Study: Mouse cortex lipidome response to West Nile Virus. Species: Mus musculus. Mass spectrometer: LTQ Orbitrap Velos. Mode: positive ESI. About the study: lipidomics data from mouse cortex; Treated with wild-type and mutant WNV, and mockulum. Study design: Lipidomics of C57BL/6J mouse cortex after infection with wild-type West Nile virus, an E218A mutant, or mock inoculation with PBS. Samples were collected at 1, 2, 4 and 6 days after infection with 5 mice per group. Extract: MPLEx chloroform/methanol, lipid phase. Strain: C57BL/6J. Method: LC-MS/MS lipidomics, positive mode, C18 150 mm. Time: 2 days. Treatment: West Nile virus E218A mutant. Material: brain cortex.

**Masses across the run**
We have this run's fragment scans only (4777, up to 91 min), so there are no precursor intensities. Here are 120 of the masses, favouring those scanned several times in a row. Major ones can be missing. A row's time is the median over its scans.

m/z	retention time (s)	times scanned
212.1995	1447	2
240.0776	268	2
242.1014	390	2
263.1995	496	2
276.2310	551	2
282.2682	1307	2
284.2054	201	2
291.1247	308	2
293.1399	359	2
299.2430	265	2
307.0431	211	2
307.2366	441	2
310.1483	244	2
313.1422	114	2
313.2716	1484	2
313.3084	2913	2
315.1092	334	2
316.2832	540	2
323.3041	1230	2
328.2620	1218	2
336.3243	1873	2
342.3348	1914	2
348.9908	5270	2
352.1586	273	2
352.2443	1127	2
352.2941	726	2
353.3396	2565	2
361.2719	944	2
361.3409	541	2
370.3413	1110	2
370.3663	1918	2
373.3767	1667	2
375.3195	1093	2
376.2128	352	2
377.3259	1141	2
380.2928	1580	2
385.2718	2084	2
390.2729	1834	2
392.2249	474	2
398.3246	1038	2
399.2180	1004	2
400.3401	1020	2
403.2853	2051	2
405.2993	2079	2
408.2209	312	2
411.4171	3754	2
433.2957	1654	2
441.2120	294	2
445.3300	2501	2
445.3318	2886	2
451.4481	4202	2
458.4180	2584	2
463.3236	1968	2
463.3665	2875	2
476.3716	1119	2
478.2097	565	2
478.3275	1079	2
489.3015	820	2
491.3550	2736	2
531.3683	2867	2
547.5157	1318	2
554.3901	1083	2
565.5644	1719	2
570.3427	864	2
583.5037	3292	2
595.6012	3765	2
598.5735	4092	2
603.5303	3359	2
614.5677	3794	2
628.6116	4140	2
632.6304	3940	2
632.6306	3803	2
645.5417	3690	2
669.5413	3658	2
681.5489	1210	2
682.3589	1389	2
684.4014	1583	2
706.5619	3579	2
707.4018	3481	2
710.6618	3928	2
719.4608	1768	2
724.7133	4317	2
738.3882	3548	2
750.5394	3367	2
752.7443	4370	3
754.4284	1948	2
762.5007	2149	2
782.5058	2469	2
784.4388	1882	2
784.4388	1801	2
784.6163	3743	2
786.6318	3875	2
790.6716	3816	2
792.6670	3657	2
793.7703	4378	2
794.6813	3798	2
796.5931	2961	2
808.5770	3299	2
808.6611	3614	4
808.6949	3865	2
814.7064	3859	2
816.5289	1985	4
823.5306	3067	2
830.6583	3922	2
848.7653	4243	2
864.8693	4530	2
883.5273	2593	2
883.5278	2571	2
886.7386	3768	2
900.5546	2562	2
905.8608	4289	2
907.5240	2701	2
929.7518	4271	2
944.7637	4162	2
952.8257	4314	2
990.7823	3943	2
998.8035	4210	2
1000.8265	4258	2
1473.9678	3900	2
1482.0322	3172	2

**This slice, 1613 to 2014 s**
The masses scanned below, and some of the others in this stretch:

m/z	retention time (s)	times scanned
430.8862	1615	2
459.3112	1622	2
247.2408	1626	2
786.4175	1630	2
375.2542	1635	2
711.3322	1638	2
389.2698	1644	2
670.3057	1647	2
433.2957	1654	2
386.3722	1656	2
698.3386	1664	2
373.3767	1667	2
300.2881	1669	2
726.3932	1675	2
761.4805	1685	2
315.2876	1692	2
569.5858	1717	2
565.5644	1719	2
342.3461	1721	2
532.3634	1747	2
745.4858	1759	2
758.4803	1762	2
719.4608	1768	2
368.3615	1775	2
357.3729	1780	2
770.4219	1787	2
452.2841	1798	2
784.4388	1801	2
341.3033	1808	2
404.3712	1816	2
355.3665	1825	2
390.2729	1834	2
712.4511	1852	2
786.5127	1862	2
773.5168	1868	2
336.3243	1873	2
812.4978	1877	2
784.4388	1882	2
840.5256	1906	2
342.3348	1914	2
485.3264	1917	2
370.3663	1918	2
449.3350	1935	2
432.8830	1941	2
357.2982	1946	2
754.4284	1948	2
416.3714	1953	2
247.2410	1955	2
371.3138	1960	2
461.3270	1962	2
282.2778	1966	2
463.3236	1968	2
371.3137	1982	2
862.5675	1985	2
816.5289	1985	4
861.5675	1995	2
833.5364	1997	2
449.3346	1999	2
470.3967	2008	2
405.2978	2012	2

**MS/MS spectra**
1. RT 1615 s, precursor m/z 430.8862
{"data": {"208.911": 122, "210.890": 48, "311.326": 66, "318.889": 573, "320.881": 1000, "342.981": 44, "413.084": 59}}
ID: Reads as inorganic or metal-containing ion. A better scan would help confirm this.

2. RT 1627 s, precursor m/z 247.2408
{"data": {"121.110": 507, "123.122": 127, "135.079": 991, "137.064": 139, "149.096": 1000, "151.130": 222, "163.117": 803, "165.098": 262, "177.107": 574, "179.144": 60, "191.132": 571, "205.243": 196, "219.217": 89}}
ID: Composition C18H31+; not identified further. A better scan would help confirm this. Much of the strong signal is not assigned to this ion.

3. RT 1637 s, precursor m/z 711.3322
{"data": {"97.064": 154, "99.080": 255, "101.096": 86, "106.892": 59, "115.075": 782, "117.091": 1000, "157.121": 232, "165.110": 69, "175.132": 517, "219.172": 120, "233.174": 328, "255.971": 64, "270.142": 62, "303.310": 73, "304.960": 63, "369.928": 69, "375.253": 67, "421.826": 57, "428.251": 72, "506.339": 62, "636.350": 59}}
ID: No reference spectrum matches. Formula: undetermined. Fragments with one fitting formula: 117.091 C6H13O2+, 115.075 C6H11O2+, 101.096 C6H13O+, 99.080 C6H11O+, 97.064 C6H9O+.

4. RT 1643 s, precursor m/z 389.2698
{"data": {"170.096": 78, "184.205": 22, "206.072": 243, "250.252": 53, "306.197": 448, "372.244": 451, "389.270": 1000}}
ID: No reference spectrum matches. Ranked ion formulas (unconfirmed): C24H38ClN2+ 0.48. Mass differences fit NH3 to 372.244. Fragments with one fitting formula: 170.096 C12H12N+.

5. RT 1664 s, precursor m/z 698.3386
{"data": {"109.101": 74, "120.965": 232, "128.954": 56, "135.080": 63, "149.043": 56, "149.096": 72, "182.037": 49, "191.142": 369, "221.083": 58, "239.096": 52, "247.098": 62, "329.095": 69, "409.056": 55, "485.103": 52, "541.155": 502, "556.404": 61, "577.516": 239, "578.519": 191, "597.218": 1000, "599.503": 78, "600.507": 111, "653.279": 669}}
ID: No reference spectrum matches. Formula: undetermined. Fragments with one fitting formula: 149.096 C10H13O+, 135.080 C9H11O+, 109.101 C8H13+.

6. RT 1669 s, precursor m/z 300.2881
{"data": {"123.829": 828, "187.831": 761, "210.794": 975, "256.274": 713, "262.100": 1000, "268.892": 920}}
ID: Composition C18H38NO2+; not identified further.

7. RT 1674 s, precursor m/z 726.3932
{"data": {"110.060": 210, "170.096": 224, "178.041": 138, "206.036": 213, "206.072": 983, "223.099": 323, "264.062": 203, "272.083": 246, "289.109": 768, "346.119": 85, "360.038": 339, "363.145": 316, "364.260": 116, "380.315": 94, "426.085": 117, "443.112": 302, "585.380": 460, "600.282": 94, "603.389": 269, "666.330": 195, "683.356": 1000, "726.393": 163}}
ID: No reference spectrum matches. Formula: undetermined. Fragments with one fitting formula: 170.096 C12H12N+, 110.060 C6H8NO+.

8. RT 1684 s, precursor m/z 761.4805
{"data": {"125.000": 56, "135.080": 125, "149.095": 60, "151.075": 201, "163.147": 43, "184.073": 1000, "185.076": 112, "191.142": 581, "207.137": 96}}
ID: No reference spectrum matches. Formula: undetermined. Fragments with one fitting formula: 149.095 C10H13O+, 135.080 C9H11O+.

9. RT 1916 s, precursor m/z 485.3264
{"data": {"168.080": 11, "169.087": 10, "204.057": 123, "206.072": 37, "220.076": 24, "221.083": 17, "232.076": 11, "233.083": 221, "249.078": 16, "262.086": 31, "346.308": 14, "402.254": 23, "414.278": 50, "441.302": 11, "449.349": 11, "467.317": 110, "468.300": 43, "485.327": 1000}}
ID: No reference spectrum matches. Ranked ion formulas (unconfirmed): C30H46ClN2O+ 0.25. Mass differences fit NH3 to 468.300, H2O to 467.317.

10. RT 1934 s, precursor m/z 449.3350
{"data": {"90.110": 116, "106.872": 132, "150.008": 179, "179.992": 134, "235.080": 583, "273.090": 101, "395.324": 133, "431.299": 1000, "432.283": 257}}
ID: Ion formula probably C26H45N2O4+. A better scan would help confirm this.

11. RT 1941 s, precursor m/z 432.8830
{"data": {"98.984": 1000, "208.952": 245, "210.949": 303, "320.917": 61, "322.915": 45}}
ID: Reads as inorganic or metal-containing ion.

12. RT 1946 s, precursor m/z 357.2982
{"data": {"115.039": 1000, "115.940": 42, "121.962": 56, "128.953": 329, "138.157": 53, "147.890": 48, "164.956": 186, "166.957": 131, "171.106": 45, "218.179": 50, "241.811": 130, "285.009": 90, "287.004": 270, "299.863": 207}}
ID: Ion C21H41O4+, likely [M+H]+ of C21H40O4; structure open.

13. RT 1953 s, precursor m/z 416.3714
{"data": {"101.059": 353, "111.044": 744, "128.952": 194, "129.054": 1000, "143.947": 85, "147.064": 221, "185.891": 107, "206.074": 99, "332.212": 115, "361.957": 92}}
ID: Ion C24H50NO4+, likely [M+NH4]+ of C24H46O4; structure open. Likely class: Fatty Acyls.
Fragment ions: 101.059: C5H9O2+; 111.044: C6H7O2+; 129.054: C6H9O3+; 147.064: C6H11O4+
Ranked candidates for C24H46O4 [M+NH4]+: 6-octadecoxy-6-oxohexanoic acid, CCCCCCCCCCCCCCCCCCOC(=O)CCCCC(=O)O (8%); 6-(16-methylheptadecoxy)-6-oxohexanoic acid, CC(C)CCCCCCCCCCCCCCCOC(=O)CCCCC(=O)O (7%); bis(7-methyloctyl) hexanedioate, CC(C)CCCCCCOC(=O)CCCCC(=O)OCCCCCCC(C)C (6%); none of these (79%)

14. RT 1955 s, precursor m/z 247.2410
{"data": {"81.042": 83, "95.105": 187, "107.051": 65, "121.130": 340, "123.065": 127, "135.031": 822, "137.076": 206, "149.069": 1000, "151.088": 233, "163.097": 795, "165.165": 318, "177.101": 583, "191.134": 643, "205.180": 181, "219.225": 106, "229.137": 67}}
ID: Composition C18H31+; not identified further. A better scan would help confirm this. Much of the strong signal is not assigned to this ion.

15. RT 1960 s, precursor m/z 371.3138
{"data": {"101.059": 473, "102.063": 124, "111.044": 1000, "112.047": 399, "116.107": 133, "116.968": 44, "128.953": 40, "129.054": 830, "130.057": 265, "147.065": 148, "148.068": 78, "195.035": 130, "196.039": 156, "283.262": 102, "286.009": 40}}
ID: Tentatively Di(2-ethylhexyl) adipate, CCCCC(CC)COC(=O)CCCCC(=O)OCC(CC)CCCC (C22H42O4, [M+H]+). Likely class: Fatty Acyls.
Fragment ions: 101.059: C5H9O2+; 111.044: C6H7O2+; 129.054: C6H9O3+; 147.065: C6H11O4+; 283.262: C18H35O2+
Ranked candidates for C22H42O4 [M+H]+: Di(2-ethylhexyl) adipate, CCCCC(CC)COC(=O)CCCCC(=O)OCC(CC)CCCC (69%); Dioctyl adipate, CCCCCCCCOC(=O)CCCCC(=O)OCCCCCCCC (8%); none of these (23%)

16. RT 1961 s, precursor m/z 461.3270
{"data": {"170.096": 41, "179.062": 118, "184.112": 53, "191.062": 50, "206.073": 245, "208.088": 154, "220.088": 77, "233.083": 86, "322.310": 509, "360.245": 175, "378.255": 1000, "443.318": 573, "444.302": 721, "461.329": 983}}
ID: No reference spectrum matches. Ranked ion formulas (unconfirmed): C28H46ClN2O+ 0.58. Top candidate: [M+H]+ of C28H45ClN2O. If C28H46ClN2O+: assigned ions: 444.302 C28H43ClNO+, 443.318 C28H44ClN2+, 378.255 C23H37ClNO+, 360.245 C23H35ClN+, 322.310 C21H40NO+, 233.083 C13H14ClN2+, 220.088 C13H15ClN+, 208.088 C12H15ClN+, 206.073 C12H13ClN+, 191.062 C12H12Cl+, 184.112 C13H14N+, 179.062 C11H12Cl+, 170.096 C12H12N+. Mass differences fit NH3 to 444.302, H2O to 443.318.

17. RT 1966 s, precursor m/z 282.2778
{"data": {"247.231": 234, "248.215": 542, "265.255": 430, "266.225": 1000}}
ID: Ion formula probably C18H36NO+. Much of the strong signal is not assigned to this ion.

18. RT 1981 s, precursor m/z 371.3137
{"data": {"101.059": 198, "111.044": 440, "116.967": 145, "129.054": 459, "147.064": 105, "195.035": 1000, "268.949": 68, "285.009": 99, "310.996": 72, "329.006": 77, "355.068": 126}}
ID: Composition C22H43O4+; not identified further. Much of the strong signal is not assigned to this ion.

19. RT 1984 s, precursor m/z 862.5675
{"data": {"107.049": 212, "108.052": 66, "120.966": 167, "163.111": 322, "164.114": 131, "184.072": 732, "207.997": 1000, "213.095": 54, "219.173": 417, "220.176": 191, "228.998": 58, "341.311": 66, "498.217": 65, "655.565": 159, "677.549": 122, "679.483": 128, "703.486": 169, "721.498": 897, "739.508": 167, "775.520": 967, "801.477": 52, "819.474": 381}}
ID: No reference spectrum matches. Formula: undetermined. Fragments with one fitting formula: 163.111 C11H15O+, 107.049 C7H7O+.

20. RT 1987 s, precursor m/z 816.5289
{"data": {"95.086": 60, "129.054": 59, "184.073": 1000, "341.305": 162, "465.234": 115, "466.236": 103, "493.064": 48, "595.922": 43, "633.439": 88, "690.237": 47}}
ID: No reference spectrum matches. Formula: undetermined. Fragments with one fitting formula: 129.054 C6H9O3+, 95.086 C7H11+.

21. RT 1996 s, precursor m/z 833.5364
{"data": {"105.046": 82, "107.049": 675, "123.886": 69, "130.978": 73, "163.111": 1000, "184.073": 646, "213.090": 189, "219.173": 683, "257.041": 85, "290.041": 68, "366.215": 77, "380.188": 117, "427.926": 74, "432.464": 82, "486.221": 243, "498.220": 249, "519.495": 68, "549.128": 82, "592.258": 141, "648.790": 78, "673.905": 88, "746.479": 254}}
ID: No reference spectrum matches. Formula: undetermined. Fragments with one fitting formula: 163.111 C11H15O+, 107.049 C7H7O+.

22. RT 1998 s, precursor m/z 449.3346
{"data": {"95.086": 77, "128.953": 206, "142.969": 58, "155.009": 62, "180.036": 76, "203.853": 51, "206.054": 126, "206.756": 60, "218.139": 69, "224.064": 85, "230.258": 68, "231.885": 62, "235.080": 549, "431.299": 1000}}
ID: Ion formula probably C26H45N2O4+. A better scan would help confirm this.

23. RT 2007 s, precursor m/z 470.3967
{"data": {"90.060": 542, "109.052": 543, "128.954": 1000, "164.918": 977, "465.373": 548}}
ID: Ion formula probably C31H52NO2+. A better scan would help confirm this.

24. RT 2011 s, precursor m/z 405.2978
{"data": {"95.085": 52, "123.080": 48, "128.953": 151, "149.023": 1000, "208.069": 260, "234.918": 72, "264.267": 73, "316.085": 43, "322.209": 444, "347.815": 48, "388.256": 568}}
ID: Ion formula probably C25H41O4+.

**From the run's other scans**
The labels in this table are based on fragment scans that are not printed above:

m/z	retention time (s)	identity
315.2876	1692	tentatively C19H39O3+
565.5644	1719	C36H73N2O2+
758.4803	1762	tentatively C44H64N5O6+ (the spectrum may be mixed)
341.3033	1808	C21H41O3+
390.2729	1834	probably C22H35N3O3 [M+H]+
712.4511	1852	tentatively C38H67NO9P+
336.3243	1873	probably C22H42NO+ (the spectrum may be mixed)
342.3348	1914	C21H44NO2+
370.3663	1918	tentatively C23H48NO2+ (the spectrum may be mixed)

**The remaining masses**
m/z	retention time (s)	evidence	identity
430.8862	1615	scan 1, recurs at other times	probably an inorganic or metal-containing ion (perhaps background, or a peak's tail)
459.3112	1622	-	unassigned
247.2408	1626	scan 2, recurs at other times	probably C18H31+ (the spectrum may be mixed) (perhaps background, or a peak's tail)
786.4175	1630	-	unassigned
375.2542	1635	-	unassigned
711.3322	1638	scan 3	unassigned
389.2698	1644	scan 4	unassigned
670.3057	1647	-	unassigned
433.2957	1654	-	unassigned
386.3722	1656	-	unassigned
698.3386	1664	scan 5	unassigned
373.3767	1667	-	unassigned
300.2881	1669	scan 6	probably C18H38NO2+
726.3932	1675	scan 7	unassigned
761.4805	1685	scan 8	unassigned
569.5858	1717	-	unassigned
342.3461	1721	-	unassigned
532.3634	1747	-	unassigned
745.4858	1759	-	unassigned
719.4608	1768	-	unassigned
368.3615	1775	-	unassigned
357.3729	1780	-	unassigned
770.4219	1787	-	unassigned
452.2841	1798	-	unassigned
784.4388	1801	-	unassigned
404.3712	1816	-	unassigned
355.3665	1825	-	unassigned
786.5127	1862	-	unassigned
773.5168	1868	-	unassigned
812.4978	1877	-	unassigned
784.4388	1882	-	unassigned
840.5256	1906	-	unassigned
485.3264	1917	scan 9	unassigned
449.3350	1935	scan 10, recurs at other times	tentatively C26H45N2O4+ (perhaps background, or a peak's tail)
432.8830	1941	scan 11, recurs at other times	probably an inorganic or metal-containing ion (perhaps background, or a peak's tail)
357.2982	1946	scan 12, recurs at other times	probably C21H40O4 [M+H]+ (perhaps background, or a peak's tail)
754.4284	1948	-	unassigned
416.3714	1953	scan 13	probably C24H46O4 [M+NH4]+
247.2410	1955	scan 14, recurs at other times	probably C18H31+ (the spectrum may be mixed) (perhaps background, or a peak's tail)
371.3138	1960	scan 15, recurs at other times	tentatively Di(2-ethylhexyl) adipate, C22H42O4 [M+H]+, usually a lab contaminant (perhaps background, or a peak's tail)
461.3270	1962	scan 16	unassigned
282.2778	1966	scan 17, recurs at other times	tentatively C18H36NO+ (the spectrum may be mixed) (perhaps background, or a peak's tail)
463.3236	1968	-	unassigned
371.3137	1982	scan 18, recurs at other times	probably C22H43O4+ (the spectrum may be mixed) (perhaps background, or a peak's tail)
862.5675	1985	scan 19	unassigned
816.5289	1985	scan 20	unassigned
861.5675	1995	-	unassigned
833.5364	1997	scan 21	unassigned
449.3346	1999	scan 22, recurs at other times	tentatively C26H45N2O4+ (perhaps background, or a peak's tail)
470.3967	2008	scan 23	tentatively C31H52NO2+
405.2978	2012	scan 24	tentatively C25H41O4+